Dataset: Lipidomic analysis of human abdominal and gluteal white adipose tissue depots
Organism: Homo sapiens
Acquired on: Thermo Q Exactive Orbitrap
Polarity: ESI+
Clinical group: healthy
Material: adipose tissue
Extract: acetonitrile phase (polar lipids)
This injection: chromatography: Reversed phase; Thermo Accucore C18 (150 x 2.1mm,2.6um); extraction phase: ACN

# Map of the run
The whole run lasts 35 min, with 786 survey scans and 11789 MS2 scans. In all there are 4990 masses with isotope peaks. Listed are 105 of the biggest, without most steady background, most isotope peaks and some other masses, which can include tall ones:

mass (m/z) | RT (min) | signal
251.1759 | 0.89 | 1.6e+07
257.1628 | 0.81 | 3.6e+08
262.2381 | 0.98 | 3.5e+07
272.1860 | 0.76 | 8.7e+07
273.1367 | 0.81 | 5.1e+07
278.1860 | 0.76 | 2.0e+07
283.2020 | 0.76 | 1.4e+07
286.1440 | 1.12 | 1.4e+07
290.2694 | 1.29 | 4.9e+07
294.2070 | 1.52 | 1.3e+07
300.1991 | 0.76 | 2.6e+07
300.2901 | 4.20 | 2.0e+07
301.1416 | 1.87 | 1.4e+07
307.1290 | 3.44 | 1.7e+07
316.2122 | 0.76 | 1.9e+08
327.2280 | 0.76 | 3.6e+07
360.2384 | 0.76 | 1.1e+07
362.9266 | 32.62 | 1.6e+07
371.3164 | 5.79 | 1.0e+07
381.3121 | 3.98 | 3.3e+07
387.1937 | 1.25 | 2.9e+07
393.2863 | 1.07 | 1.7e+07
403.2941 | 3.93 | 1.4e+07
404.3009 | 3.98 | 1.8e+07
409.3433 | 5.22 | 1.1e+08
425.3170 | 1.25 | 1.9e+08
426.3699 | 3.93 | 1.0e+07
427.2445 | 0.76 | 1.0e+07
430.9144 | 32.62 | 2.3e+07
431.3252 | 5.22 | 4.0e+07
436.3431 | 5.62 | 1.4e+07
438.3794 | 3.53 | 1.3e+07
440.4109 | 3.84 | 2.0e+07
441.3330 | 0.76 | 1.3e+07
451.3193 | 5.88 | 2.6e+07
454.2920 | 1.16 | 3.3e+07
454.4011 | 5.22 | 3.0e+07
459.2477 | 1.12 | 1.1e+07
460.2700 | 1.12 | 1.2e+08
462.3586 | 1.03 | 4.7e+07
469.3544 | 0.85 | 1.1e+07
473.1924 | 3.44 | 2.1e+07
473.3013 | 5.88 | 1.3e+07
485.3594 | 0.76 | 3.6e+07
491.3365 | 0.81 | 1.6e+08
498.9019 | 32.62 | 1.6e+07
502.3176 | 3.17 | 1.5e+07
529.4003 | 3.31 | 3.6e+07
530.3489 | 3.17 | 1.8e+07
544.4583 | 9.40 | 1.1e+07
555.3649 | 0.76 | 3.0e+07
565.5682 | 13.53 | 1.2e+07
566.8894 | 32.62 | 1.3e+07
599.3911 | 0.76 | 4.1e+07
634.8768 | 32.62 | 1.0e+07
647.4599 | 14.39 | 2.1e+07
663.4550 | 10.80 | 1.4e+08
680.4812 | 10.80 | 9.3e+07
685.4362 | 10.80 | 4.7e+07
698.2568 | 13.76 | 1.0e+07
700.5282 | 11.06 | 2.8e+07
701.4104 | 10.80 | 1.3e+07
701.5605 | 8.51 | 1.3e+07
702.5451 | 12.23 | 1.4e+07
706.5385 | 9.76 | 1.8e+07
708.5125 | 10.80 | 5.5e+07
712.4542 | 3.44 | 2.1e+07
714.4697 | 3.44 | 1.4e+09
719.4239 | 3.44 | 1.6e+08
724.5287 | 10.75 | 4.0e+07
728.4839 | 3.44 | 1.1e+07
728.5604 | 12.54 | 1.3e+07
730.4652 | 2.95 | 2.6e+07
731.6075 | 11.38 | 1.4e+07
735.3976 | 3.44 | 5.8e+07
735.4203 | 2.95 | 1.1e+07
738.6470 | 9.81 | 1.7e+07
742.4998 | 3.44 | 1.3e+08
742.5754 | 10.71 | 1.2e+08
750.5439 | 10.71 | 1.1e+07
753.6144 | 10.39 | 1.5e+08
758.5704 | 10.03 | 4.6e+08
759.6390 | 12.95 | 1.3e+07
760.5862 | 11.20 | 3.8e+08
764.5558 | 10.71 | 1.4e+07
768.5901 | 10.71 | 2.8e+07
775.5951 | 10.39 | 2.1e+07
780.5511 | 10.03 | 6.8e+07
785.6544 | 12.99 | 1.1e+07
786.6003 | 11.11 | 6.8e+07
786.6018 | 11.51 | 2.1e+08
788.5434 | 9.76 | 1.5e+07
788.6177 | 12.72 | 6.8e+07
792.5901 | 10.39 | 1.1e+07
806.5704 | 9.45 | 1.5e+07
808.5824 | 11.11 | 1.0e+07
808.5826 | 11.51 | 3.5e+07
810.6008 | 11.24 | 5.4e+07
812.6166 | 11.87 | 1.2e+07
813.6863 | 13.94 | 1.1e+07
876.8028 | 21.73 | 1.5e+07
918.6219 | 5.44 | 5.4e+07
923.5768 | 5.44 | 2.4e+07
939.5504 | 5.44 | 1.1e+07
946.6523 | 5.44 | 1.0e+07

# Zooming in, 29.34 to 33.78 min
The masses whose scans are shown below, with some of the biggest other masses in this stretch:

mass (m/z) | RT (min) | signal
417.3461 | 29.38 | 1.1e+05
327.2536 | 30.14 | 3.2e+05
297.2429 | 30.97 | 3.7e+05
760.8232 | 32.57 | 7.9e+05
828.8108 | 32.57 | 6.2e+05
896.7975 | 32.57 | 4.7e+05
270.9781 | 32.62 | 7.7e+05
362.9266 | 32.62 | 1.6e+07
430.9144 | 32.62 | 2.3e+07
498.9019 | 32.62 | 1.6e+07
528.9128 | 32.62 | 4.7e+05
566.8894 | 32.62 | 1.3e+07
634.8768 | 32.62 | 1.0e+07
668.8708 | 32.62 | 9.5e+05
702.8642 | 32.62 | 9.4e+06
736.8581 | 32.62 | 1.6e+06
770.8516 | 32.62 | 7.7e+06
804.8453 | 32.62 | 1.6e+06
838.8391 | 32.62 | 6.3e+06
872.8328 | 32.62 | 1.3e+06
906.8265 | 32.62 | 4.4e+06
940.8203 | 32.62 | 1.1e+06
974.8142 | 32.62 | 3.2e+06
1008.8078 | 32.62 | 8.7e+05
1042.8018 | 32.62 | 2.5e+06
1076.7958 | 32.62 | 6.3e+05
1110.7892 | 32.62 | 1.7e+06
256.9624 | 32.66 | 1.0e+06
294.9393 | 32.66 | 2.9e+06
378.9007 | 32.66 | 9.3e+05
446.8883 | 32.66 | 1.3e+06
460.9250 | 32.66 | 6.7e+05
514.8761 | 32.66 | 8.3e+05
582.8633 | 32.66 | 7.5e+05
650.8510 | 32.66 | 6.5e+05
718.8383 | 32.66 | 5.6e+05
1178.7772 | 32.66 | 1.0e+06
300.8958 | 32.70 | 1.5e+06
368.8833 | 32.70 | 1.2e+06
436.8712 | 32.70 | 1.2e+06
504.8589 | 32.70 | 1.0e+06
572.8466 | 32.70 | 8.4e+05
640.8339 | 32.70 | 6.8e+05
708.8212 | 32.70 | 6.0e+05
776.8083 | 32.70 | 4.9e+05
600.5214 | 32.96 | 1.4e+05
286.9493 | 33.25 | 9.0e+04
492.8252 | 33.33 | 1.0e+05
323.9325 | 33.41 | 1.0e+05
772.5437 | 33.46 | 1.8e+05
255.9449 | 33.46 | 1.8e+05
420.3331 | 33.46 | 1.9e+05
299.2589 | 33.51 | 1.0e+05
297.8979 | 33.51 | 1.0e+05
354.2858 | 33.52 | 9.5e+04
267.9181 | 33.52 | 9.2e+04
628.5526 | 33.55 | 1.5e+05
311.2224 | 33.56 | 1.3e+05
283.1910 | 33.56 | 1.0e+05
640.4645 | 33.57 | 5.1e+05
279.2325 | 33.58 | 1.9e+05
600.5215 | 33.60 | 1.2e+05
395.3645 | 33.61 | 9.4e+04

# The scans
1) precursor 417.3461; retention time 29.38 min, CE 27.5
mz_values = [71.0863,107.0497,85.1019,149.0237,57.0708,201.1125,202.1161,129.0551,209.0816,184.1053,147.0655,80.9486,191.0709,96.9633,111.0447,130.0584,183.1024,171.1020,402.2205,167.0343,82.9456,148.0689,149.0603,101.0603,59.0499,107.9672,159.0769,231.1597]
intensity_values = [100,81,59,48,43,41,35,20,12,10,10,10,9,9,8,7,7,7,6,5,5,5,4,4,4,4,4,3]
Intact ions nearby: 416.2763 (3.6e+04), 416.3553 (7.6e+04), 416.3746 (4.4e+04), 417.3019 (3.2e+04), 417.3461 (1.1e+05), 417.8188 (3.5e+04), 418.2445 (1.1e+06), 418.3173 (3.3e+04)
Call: Ion formula probably C24H46N2NaO2+. Another ion of the same compound would help confirm this.

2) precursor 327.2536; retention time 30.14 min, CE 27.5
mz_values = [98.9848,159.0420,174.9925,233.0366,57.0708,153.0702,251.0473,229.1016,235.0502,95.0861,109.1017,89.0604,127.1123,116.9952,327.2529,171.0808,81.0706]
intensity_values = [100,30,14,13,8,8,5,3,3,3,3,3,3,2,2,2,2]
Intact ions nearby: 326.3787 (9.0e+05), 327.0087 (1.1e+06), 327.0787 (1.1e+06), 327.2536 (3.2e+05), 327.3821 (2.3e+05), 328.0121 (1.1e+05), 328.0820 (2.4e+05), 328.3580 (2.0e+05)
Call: Ion formula C19H35O4+; adduct and structure open. Possibly formed in the source. Much of the strong signal is not assigned to this ion. The spectrum may be mixed.

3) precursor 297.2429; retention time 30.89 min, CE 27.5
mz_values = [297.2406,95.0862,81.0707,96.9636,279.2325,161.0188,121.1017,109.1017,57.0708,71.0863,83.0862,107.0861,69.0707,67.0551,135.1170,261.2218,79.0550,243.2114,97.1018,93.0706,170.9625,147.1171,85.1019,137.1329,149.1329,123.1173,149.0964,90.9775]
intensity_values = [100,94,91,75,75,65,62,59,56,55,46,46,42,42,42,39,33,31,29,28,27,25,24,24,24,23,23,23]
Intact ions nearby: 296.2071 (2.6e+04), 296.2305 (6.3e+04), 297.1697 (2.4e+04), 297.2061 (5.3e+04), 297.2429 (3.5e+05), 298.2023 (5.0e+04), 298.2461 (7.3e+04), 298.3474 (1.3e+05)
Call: Neutral losses: H2O to 279.2325, 2 H2O to 261.2218, 3 H2O to 243.2114. By mass alone: 121.1017 C9H13+, 109.1017 C8H13+, 95.0862 C7H11+, 81.0707 C6H9+, 71.0863 C5H11+. No confident formula. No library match.

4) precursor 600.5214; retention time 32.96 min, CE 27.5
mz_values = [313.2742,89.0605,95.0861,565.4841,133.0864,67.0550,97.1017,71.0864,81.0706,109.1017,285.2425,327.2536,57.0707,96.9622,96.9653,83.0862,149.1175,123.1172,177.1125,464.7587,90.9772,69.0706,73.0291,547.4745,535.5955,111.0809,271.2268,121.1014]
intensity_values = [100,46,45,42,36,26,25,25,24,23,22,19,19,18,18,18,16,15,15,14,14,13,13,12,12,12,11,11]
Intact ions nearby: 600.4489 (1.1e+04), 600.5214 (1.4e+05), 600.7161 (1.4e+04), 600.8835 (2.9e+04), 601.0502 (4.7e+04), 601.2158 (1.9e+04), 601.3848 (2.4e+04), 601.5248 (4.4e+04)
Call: Peaks explained: 565.4841 C35H65O5+, 313.2742 C19H37O3+, 95.0861 C7H11+. Ion formula probably C35H70NO6+.

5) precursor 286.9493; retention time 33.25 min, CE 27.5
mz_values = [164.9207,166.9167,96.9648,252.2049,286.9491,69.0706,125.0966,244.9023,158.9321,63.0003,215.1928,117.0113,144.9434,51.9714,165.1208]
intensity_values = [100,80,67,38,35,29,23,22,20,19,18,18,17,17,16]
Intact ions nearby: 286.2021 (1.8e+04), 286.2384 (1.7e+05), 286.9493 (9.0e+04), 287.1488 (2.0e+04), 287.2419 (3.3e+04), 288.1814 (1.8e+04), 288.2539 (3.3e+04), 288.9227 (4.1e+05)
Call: Likely inorganic or metal-containing ion. A better scan would help confirm this. The spectrum may be mixed.

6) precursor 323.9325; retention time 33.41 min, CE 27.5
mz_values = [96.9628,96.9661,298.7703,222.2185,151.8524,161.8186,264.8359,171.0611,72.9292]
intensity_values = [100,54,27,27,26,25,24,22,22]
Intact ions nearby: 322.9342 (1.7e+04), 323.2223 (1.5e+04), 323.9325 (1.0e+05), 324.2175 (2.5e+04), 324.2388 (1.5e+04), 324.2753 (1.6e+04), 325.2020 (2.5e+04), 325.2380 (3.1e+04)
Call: Likely inorganic or metal-containing ion.

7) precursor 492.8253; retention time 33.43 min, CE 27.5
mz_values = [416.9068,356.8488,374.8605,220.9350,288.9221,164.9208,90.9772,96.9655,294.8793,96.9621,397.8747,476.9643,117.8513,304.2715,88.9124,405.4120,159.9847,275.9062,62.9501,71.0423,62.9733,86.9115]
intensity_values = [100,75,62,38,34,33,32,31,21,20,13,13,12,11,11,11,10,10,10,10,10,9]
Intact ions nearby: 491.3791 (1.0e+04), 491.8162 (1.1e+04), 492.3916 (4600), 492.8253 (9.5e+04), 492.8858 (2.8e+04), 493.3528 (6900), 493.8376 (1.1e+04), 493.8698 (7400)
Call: Likely inorganic or metal-containing ion.

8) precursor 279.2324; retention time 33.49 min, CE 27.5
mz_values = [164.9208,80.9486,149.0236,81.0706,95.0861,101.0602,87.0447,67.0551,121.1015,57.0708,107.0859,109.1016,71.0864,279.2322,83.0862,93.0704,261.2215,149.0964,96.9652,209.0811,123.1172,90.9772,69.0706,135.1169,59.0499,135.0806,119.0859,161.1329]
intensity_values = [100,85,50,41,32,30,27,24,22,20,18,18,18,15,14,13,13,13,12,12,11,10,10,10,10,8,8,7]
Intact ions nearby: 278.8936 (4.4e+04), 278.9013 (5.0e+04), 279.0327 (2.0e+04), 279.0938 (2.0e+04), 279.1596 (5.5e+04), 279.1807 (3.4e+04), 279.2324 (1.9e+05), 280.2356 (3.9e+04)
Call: Ion formula probably C18H31O2+. The spectrum may be mixed.

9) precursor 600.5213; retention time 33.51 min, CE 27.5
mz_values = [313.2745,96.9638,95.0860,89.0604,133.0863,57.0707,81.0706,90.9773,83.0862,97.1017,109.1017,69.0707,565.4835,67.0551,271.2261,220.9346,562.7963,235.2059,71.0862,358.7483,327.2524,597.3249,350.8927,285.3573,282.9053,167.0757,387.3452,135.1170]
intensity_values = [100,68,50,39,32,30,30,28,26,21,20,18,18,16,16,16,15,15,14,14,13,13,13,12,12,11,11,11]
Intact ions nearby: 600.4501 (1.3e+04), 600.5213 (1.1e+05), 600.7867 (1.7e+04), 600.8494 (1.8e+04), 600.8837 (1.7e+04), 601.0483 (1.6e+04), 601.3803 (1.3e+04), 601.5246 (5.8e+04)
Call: Fragments: 313.2745 C19H37O3+, 97.1017 C7H13+, 95.0860 C7H11+, 83.0862 C6H11+, 81.0706 C6H9+, 57.0707 C4H9+. Ion formula probably C35H70NO6+.

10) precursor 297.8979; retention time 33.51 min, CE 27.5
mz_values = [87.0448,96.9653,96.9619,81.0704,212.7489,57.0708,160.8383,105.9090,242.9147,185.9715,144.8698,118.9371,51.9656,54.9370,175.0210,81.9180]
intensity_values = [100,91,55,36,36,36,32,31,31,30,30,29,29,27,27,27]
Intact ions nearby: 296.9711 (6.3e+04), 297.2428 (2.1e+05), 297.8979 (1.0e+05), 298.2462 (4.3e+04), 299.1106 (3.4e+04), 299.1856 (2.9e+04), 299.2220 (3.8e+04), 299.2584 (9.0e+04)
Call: Likely inorganic or metal-containing ion. The spectrum may be mixed.

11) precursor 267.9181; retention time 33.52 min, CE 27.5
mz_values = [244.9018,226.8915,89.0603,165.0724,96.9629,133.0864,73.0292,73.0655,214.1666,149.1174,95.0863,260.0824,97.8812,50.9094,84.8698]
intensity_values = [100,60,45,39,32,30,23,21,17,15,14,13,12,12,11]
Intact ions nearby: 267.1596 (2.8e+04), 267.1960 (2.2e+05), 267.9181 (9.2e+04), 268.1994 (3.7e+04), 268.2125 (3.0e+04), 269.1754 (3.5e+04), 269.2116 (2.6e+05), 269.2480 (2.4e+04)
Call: No confident formula. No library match. The spectrum may be mixed.

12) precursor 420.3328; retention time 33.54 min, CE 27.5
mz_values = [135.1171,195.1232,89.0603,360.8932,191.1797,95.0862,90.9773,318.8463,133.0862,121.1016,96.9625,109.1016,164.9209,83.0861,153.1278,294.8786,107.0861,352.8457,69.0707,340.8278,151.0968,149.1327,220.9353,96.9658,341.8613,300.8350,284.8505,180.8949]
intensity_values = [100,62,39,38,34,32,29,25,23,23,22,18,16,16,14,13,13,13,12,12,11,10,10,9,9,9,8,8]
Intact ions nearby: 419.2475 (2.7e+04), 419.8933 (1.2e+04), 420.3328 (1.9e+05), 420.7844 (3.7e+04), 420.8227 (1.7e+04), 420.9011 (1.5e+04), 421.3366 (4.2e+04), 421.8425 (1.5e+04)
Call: Ion C22H46NO6+, likely [M+NH4]+ of C22H42O6; structure open. A better scan would help confirm this.

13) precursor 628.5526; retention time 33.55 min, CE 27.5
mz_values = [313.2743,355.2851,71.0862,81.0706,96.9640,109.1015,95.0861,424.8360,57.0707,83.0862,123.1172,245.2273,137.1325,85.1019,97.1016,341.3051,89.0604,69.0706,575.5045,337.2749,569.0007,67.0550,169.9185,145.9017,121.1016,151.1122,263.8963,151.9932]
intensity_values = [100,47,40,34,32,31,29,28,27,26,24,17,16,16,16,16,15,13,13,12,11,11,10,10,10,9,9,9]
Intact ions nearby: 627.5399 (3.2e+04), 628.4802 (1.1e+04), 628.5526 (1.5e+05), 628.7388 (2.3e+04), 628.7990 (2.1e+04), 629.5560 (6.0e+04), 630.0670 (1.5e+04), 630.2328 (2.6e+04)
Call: Ion formula probably C37H74NO6+.

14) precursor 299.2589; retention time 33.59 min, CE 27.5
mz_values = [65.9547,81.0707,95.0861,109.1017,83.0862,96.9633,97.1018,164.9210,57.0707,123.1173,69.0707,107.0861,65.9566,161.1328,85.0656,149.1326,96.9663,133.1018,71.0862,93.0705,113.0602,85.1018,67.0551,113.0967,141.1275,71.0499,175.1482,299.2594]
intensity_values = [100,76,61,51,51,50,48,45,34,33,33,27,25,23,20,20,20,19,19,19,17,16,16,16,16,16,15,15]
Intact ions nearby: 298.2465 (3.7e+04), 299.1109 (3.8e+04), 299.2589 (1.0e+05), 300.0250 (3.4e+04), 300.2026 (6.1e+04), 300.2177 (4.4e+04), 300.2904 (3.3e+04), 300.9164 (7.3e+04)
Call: Fragment formulas: 109.1017 C8H13+, 95.0861 C7H11+, 81.0707 C6H9+. Ion C18H35O3+, likely [M+H]+ of C18H34O3; structure open. The spectrum may be mixed.

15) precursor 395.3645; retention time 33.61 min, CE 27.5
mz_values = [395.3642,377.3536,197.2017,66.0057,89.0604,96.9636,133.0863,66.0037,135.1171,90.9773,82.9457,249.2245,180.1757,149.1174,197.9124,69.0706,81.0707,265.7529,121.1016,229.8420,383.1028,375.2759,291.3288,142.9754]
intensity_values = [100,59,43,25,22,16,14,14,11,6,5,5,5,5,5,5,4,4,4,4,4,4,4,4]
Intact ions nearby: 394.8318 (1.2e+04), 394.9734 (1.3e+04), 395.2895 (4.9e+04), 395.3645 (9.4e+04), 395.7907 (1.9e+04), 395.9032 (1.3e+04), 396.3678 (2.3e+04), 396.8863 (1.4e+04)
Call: Ion formula probably C24H47N2O2+. A better scan would help confirm this. The spectrum may be mixed.

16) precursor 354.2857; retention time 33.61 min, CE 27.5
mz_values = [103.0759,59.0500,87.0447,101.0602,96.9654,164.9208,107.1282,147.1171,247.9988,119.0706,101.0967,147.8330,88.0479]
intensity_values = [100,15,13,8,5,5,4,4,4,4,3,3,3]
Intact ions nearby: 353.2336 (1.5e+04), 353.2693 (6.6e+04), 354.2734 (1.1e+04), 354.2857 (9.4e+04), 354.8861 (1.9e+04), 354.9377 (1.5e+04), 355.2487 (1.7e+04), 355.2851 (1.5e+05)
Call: Ion C17H40NO6+, likely [M+NH4]+ of C17H36O6; structure open. Class: Organooxygen compounds. A better scan would help confirm this.
Candidates for C17H36O6 [M+NH4]+, with the chance of each:
- 0.38 CCCCOCCOCCOCOCCOCCOCCCC
- 0.62 other

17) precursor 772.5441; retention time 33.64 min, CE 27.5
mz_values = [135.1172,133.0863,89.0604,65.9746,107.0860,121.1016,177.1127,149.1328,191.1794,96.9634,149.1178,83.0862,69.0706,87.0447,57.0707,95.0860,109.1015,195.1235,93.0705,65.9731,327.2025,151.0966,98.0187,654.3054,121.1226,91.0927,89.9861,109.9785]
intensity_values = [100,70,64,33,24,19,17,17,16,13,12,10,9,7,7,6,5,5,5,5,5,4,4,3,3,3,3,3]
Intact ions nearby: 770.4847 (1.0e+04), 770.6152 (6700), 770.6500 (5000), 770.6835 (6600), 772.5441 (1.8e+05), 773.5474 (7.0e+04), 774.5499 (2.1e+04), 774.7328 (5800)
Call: Ion formula probably C38H78NO14+. This spectrum alone may not be enough to confirm it.

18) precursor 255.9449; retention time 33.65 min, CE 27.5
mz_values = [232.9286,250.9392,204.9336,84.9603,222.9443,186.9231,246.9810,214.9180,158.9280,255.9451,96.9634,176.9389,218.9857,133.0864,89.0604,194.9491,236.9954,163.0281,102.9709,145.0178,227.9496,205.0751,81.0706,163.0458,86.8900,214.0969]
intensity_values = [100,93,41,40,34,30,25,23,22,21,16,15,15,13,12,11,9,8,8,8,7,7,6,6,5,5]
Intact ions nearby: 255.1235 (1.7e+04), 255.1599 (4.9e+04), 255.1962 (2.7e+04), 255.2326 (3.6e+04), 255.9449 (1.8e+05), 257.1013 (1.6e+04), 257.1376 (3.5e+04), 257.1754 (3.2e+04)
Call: Likely inorganic or metal-containing ion.

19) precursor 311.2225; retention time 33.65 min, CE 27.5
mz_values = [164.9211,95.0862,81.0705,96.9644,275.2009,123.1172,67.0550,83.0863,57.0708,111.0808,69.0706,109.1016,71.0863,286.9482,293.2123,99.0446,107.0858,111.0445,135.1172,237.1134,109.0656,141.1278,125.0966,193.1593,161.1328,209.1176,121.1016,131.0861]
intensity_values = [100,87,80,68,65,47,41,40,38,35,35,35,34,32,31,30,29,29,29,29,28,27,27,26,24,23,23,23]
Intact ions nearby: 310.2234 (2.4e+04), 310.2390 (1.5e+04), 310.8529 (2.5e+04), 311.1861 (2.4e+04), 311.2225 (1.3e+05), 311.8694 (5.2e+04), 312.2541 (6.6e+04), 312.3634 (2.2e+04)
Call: Neutral losses: H2O to 293.2123, 2 H2O to 275.2009. Ion formula C18H31O4+; adduct and structure open.

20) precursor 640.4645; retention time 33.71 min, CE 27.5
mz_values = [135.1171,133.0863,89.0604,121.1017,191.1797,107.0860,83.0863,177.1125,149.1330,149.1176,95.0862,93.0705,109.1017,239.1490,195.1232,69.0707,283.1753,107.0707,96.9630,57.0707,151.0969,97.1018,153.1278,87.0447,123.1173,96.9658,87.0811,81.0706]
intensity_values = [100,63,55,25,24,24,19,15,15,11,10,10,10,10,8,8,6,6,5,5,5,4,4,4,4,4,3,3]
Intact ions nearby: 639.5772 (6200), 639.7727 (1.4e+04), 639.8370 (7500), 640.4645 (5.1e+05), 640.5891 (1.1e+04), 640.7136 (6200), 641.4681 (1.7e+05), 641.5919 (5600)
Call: Ion formula probably C32H66NO11+. This spectrum alone may not be enough to confirm it.

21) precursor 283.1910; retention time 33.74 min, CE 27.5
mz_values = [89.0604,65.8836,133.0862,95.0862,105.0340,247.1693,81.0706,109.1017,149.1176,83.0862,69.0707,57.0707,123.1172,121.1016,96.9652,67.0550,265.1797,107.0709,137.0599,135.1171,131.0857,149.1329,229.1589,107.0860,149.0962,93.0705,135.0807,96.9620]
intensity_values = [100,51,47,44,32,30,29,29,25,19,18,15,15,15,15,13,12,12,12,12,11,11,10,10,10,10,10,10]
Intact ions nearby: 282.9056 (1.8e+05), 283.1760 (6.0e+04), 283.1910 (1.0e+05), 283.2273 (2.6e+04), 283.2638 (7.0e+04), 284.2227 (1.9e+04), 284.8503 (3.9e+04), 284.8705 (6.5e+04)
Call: Fragment formulas: 109.1017 C8H13+, 105.0340 C7H5O+, 95.0862 C7H11+, 81.0706 C6H9+. Ion C16H27O4+, likely [M+H]+ of C16H26O4; structure open. The spectrum may be mixed.

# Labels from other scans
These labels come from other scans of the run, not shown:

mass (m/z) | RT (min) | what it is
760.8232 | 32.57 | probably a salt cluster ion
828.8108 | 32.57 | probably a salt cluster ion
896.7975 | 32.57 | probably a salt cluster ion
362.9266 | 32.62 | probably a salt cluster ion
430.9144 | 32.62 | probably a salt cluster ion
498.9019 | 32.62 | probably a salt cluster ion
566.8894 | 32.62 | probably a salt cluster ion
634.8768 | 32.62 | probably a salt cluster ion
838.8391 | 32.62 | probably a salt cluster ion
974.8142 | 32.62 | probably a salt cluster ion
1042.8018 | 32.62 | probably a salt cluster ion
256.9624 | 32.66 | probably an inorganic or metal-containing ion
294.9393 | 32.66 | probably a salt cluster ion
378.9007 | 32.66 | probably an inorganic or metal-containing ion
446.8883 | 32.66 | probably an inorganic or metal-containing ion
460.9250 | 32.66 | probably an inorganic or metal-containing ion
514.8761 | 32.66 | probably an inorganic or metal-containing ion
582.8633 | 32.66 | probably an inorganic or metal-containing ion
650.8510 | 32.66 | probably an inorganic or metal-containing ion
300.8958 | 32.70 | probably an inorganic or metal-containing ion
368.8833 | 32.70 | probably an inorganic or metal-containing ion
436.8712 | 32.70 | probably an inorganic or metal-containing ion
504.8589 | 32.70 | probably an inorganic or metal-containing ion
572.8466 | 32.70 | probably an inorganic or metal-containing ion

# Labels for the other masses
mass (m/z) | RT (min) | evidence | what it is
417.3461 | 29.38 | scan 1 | tentatively C24H46N2NaO2+
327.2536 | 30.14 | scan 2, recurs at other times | probably C19H35O4+ (the spectrum may be mixed) (perhaps background, or a peak's tail)
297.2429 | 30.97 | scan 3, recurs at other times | not assigned (perhaps background, or a peak's tail)
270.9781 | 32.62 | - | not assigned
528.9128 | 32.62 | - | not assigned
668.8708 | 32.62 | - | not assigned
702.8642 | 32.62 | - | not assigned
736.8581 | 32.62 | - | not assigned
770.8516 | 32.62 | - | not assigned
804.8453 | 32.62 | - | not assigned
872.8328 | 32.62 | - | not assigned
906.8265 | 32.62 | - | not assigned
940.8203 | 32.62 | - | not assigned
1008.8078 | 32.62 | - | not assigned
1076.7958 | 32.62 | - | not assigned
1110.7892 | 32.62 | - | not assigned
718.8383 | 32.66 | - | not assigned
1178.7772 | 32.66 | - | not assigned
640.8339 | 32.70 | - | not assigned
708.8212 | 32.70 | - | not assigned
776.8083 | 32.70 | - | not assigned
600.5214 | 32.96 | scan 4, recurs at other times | tentatively C35H70NO6+ (perhaps background, or a peak's tail)
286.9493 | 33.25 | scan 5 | probably an inorganic or metal-containing ion
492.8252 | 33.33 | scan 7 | probably an inorganic or metal-containing ion
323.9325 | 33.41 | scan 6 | probably an inorganic or metal-containing ion
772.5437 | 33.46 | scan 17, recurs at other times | tentatively C38H78NO14+ (perhaps background, or a peak's tail)
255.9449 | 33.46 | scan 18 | probably an inorganic or metal-containing ion
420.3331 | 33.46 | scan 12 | probably C22H42O6 [M+NH4]+
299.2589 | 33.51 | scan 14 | probably C18H34O3 [M+H]+ (the spectrum may be mixed)
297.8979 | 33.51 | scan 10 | probably an inorganic or metal-containing ion
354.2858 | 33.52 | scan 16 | probably C17H36O6 [M+NH4]+
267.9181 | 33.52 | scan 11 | not assigned
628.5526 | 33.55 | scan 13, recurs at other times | tentatively C37H74NO6+ (perhaps background, or a peak's tail)
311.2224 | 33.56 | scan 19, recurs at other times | C18H31O4+ (perhaps background, or a peak's tail)
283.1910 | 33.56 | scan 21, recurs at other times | probably C16H26O4 [M+H]+ (the spectrum may be mixed) (perhaps background, or a peak's tail)
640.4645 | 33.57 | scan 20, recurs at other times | tentatively C32H66NO11+ (perhaps background, or a peak's tail)
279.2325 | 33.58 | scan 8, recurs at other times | tentatively C18H31O2+ (the spectrum may be mixed) (perhaps background, or a peak's tail)
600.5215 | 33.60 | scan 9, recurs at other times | tentatively C35H70NO6+ (perhaps background, or a peak's tail)
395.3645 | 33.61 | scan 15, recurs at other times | tentatively C24H47N2O2+ (the spectrum may be mixed) (perhaps background, or a peak's tail)